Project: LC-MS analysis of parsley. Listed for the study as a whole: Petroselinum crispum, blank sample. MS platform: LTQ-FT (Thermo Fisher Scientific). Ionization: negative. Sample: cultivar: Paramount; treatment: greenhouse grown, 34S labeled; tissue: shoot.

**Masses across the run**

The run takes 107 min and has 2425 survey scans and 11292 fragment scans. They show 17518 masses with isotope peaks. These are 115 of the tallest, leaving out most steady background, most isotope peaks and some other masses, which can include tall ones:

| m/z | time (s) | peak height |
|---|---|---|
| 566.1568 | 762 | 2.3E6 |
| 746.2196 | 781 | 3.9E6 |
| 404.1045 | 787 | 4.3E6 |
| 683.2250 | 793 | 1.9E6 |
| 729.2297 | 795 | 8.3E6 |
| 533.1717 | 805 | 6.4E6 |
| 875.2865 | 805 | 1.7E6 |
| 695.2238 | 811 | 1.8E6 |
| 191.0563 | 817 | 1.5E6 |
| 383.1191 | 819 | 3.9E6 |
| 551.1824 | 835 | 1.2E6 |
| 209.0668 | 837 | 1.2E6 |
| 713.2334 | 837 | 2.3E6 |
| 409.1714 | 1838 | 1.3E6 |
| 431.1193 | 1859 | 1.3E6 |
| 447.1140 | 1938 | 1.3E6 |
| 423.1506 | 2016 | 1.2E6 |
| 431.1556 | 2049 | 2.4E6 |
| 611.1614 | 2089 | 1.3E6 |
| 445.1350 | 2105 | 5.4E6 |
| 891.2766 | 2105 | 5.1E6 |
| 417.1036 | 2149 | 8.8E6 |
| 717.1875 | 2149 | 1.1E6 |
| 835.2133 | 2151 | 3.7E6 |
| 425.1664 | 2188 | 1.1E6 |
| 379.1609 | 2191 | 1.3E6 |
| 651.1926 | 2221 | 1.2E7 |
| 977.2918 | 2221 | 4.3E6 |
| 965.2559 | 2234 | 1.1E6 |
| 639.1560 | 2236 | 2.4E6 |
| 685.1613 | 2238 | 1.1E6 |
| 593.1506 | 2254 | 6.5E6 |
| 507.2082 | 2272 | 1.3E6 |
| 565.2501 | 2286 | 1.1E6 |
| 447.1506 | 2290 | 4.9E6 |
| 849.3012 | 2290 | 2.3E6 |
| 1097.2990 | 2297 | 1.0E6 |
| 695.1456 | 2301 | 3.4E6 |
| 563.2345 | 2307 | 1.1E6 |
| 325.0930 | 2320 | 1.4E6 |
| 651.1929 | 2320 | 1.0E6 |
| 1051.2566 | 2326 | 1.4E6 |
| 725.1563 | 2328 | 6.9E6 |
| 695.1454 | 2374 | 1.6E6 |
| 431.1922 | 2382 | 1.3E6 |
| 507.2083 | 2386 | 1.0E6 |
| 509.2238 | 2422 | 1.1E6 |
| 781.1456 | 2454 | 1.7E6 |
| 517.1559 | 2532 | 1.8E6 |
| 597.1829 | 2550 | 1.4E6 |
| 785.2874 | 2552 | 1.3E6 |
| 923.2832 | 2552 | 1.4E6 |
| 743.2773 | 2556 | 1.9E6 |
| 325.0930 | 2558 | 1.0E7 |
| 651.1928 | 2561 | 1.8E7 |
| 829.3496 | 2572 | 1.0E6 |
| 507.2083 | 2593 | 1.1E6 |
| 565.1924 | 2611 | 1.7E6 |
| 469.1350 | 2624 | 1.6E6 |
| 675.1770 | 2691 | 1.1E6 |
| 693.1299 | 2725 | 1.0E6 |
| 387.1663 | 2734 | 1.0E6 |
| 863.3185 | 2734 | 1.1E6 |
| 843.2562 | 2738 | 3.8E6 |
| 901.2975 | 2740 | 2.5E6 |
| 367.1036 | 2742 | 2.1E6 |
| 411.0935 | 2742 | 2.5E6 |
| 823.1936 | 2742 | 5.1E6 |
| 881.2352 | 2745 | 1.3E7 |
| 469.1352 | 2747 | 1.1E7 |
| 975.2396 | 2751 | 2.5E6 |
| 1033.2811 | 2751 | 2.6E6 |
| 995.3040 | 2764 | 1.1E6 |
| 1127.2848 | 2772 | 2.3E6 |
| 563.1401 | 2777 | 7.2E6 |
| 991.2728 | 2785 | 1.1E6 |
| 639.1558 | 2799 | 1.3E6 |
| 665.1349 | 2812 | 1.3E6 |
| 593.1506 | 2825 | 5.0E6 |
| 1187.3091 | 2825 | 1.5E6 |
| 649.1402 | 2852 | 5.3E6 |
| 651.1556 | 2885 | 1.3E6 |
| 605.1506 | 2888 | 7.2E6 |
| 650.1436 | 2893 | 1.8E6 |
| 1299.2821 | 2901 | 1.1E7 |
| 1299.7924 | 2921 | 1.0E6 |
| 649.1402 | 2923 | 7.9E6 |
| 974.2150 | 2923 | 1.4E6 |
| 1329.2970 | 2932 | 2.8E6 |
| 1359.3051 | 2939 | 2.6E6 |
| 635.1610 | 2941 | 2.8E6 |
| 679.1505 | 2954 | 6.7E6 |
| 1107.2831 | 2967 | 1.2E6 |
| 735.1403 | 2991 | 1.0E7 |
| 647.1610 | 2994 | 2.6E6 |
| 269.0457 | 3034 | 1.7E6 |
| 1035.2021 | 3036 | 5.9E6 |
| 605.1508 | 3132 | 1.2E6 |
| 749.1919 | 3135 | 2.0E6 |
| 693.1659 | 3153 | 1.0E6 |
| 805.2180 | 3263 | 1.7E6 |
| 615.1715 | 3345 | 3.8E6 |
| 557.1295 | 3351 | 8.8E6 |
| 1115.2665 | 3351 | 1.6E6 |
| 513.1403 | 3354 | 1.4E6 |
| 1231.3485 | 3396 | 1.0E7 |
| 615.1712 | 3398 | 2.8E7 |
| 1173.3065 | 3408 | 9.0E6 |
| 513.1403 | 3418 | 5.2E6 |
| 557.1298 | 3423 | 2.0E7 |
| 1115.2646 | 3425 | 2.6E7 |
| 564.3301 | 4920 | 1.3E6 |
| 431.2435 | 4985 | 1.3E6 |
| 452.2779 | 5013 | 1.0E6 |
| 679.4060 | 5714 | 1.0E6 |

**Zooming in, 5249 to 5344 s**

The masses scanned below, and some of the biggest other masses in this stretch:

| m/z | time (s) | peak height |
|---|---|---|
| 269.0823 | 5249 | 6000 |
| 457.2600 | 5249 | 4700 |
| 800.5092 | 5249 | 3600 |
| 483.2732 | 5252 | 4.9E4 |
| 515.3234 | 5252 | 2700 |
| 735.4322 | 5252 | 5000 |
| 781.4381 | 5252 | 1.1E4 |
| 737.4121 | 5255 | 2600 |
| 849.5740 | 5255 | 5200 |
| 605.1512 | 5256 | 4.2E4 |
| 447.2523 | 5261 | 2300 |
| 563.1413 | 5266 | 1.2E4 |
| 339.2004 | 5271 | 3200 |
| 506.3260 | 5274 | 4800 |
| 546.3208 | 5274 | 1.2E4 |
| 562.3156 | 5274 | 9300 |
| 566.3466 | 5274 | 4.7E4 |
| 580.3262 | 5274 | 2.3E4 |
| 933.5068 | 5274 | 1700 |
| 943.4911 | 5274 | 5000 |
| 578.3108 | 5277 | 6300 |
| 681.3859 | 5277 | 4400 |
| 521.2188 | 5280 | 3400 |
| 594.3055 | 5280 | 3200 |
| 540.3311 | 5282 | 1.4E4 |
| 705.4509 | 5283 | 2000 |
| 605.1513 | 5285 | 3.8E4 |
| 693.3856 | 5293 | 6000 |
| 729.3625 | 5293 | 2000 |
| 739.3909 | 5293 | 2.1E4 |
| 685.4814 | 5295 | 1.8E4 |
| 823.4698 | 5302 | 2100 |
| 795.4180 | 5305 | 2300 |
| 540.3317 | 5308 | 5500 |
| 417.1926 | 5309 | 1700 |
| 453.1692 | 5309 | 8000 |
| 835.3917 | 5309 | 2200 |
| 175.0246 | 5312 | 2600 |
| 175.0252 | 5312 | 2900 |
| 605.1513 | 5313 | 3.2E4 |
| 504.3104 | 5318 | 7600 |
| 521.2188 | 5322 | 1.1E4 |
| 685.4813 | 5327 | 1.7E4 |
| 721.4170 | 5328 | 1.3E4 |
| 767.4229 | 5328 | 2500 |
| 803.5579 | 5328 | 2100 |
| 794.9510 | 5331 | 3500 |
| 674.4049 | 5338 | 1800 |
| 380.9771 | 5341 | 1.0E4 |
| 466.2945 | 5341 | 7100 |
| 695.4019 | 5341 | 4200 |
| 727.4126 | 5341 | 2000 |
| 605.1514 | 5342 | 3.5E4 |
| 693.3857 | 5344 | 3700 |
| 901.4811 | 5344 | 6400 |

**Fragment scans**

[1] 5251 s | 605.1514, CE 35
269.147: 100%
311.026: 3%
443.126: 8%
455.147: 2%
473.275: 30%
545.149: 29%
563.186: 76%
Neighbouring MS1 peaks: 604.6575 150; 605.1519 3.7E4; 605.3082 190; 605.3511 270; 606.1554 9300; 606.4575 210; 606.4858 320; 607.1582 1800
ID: Ion formula C28H29O15-; adduct and structure open. A better scan would help confirm this. Much of the strong signal is not assigned to this ion.

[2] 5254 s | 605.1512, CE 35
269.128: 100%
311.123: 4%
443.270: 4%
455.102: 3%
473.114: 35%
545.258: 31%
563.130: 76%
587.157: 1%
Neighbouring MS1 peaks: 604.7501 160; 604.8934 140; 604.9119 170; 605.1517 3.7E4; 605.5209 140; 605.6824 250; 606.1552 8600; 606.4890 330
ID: Ion formula C28H29O15-; adduct and structure open. A better scan would help confirm this. Much of the strong signal is not assigned to this ion.

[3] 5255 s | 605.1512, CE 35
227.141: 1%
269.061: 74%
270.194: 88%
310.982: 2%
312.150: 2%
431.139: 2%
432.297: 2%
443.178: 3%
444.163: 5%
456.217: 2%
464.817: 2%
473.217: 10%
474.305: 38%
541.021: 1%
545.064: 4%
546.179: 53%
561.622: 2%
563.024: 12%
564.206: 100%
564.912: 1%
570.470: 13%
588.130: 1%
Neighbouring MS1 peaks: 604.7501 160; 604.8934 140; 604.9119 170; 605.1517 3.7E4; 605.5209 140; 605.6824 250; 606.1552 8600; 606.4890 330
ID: Ion formula probably C28H29O15-. Much of the strong signal is not assigned to this ion.

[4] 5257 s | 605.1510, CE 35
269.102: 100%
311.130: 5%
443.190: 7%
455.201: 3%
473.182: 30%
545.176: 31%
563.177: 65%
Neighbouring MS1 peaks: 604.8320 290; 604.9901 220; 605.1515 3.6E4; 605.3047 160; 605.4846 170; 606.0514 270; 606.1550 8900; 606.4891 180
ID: C28H29O15-; most likely C28H30O15 as [M-H]-. No structure assigned. A better scan would help confirm this.
Chance of each structure for C28H30O15 [M-H]-:
- 6''-Acetylapiin, CC(=O)OCC1OC(Oc2cc(O)c3c(=O)cc(-c4ccc(O)cc4)oc3c2)C(OC2OCC(O)(CO)C2O)C(O)C1O (0.14)
- none of these (0.86)
Annotated peaks:
- 473.182 C25H29O9-
- 311.130 C19H19O4-
- 269.102 C13H17O6-

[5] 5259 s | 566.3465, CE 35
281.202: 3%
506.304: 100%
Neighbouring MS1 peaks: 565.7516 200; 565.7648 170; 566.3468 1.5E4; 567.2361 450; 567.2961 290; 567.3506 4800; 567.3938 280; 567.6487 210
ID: Ion formula probably C27H53NO9P-. A better scan would help confirm this.

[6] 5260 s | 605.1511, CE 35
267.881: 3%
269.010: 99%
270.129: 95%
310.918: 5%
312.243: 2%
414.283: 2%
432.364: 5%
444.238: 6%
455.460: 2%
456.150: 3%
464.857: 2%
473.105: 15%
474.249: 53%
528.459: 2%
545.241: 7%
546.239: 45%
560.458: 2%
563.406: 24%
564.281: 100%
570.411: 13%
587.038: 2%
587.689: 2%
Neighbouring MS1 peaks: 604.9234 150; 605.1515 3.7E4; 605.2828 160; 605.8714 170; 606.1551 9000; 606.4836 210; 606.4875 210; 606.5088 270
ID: Ion formula C28H29O15-; adduct and structure open. A better scan would help confirm this. Much of the strong signal is not assigned to this ion.

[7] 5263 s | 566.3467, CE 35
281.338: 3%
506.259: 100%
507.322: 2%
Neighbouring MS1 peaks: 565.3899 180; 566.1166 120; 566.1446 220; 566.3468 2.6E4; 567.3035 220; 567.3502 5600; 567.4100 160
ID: Ion formula probably C27H53NO9P-. A better scan would help confirm this. Much of the strong signal is not assigned to this ion.

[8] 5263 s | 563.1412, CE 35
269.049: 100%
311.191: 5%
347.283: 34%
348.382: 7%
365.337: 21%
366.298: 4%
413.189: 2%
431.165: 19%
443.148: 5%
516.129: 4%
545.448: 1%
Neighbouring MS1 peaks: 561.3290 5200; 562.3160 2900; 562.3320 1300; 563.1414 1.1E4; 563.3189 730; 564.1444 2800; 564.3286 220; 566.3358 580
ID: Ion formula probably C26H27O14-. A better scan would help confirm this.

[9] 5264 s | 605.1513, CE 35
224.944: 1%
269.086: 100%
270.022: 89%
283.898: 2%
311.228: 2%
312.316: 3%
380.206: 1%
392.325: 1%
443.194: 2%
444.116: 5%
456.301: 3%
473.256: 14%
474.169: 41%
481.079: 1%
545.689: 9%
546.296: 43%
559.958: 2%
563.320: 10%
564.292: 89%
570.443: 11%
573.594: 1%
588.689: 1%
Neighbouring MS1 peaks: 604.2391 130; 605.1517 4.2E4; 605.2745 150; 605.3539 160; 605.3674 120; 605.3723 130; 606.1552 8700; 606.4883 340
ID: Ion formula C28H29O15-; adduct and structure open. A better scan would help confirm this. Much of the strong signal is not assigned to this ion.

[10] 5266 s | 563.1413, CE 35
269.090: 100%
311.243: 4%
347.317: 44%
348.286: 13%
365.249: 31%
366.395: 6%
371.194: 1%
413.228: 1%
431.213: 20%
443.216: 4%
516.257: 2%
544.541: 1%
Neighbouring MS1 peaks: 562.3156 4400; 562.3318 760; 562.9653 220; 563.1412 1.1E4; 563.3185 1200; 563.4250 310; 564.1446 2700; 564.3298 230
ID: Ion formula probably C26H27O14-. A better scan would help confirm this. Much of the strong signal is not assigned to this ion.

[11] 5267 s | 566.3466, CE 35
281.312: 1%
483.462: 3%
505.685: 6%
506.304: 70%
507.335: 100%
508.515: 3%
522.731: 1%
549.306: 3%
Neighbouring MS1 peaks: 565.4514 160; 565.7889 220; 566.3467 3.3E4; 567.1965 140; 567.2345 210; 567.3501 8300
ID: Ion formula probably C27H53NO9P-.

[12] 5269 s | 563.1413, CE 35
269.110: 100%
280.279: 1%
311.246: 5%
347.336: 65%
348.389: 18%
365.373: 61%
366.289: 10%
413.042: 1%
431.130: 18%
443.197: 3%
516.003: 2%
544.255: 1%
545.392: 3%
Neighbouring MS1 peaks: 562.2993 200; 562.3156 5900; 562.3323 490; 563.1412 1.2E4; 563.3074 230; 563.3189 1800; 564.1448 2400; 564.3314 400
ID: Ion formula probably C26H27O14-. A better scan would help confirm this. Much of the strong signal is not assigned to this ion.

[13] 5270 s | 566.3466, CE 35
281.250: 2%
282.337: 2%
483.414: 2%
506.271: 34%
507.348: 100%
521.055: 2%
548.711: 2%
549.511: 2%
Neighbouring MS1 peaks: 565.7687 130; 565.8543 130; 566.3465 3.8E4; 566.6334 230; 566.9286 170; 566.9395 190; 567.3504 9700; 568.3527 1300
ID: Ion formula probably C27H53NO9P-. A better scan would help confirm this.

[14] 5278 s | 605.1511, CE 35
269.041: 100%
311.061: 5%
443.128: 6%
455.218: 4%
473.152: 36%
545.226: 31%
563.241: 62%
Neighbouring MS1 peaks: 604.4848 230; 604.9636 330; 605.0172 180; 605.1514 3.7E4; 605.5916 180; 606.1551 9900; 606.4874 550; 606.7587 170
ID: Ion formula C28H29O15-; adduct and structure open. A better scan would help confirm this. Much of the strong signal is not assigned to this ion.

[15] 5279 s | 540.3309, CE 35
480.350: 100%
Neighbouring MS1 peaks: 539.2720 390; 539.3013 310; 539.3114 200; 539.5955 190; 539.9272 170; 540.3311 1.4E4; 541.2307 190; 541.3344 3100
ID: Ion formula C25H51NO9P-; adduct and structure open. A better scan would help confirm this.

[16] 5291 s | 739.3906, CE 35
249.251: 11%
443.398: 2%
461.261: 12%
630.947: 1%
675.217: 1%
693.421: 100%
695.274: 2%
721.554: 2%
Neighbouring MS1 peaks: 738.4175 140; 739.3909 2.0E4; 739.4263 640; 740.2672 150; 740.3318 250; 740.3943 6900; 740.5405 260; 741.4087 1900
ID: Ion formula probably C38H59O14-. A better scan would help confirm this. Much of the strong signal is not assigned to this ion.

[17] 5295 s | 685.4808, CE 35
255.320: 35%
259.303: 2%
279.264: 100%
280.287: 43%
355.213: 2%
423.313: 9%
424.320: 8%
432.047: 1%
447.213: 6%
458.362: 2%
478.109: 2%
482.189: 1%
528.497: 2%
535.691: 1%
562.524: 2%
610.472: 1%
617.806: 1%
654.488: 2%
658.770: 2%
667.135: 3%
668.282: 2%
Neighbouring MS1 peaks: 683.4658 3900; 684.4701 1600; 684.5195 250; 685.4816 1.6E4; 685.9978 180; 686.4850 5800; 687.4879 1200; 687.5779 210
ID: Ion formula probably C38H70O8P-. A better scan would help confirm this. Much of the strong signal is not assigned to this ion.

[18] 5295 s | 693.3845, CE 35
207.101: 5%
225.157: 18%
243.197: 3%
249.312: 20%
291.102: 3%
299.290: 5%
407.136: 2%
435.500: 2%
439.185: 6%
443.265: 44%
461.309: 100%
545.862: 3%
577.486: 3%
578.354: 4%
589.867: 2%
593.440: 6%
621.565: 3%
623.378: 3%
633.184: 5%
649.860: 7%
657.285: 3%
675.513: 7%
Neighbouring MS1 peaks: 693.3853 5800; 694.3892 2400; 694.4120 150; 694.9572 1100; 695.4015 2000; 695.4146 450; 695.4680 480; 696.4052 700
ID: Comes out with scan 16, and together they fit one molecule, C37H58O12, as [M+HCOO]- there and [M-H]- here. The ion is then C37H57O12-.

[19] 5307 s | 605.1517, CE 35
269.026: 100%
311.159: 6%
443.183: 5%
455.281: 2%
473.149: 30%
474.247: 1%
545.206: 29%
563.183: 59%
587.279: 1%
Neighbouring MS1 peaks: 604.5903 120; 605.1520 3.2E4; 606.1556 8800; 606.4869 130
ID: Ion formula C28H29O15-; adduct and structure open. A better scan would help confirm this.

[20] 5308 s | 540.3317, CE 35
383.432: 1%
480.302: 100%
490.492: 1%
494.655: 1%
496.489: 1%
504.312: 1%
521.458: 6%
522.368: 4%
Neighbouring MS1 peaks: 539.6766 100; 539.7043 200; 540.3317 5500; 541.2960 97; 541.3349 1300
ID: Ion formula probably C25H51NO9P-. Much of the strong signal is not assigned to this ion.

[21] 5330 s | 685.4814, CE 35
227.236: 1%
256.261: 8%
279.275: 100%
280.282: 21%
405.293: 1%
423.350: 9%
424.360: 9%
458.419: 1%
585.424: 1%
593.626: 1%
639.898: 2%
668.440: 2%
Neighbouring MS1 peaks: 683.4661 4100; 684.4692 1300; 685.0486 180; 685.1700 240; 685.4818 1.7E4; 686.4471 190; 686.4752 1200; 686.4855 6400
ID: Ion formula probably C38H70O8P-. A better scan would help confirm this. Much of the strong signal is not assigned to this ion.

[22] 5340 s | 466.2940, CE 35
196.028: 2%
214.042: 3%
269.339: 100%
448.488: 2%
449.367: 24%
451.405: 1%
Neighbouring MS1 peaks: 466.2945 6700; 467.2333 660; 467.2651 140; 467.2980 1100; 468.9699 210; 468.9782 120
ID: Ion formula probably C22H45NO7P-. Much of the strong signal is not assigned to this ion.

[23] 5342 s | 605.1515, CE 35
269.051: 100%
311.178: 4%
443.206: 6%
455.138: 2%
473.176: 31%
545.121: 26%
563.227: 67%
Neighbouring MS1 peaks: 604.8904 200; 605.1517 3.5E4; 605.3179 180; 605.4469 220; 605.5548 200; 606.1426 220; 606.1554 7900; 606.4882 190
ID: Ion formula C28H29O15-; adduct and structure open. A better scan would help confirm this. Much of the strong signal is not assigned to this ion.

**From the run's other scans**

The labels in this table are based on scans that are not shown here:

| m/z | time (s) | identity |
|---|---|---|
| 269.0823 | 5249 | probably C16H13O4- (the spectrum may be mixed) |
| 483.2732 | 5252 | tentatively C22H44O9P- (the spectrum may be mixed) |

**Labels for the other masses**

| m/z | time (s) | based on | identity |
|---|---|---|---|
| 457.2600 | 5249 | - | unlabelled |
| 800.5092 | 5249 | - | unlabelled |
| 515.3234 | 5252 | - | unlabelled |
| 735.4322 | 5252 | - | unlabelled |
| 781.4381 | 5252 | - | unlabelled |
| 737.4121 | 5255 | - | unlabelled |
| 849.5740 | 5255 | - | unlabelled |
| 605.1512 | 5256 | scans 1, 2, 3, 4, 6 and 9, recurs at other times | probably C28H30O15 [M-H]- (perhaps background, or a peak's tail) |
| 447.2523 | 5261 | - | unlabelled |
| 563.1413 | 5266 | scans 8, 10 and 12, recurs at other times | tentatively C26H27O14- (perhaps background, or a peak's tail) |
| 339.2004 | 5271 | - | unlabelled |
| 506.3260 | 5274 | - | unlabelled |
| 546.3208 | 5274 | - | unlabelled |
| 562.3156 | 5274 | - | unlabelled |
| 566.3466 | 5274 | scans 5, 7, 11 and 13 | tentatively C27H53NO9P- |
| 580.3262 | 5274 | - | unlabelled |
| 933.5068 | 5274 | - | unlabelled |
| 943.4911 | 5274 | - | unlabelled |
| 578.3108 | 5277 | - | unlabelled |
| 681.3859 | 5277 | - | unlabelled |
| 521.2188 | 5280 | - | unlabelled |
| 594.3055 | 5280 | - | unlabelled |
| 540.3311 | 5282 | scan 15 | probably C25H51NO9P- |
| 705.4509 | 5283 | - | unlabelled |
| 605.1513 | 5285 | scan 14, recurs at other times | probably C28H29O15- (the spectrum may be mixed) (perhaps background, or a peak's tail) |
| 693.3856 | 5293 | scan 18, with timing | probably [M-H]- of the molecule that gives 739.3909 (tentatively C37H58O12) |
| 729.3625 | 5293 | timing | probably [M+Cl]- of the molecule that gives 739.3909 (tentatively C37H58O12) |
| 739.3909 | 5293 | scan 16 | tentatively C38H59O14- (the spectrum may be mixed), which with 693.3856 and 729.3625 fits [M+HCOO]- of C37H58O12 |
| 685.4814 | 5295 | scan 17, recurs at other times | tentatively C38H70O8P- (the spectrum may be mixed) (perhaps background, or a peak's tail) |
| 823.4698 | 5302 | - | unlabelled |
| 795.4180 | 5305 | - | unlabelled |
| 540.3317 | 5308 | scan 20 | tentatively C25H51NO9P- (the spectrum may be mixed) |
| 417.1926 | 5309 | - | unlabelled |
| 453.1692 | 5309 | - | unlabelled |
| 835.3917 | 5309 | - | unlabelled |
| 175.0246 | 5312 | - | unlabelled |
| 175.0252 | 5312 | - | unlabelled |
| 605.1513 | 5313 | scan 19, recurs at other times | probably C28H29O15- (perhaps background, or a peak's tail) |
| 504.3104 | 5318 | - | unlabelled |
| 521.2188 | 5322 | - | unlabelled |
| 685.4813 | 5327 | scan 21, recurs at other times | tentatively C38H70O8P- (the spectrum may be mixed) (perhaps background, or a peak's tail) |
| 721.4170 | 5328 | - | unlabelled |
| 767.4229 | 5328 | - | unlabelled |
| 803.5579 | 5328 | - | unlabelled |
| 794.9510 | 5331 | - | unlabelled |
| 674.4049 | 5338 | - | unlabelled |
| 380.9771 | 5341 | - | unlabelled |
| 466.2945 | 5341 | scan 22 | tentatively C22H45NO7P- (the spectrum may be mixed) |
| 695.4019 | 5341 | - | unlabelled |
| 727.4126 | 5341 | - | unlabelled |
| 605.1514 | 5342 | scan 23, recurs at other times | probably C28H29O15- (the spectrum may be mixed) (perhaps background, or a peak's tail) |
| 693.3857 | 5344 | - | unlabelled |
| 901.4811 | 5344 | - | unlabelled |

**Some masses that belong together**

- At 5293 s, 3 masses probably come from one molecule, C37H58O12: 739.3909 [M+HCOO]-, 693.3856 [M-H]- and 729.3625 [M+Cl]-.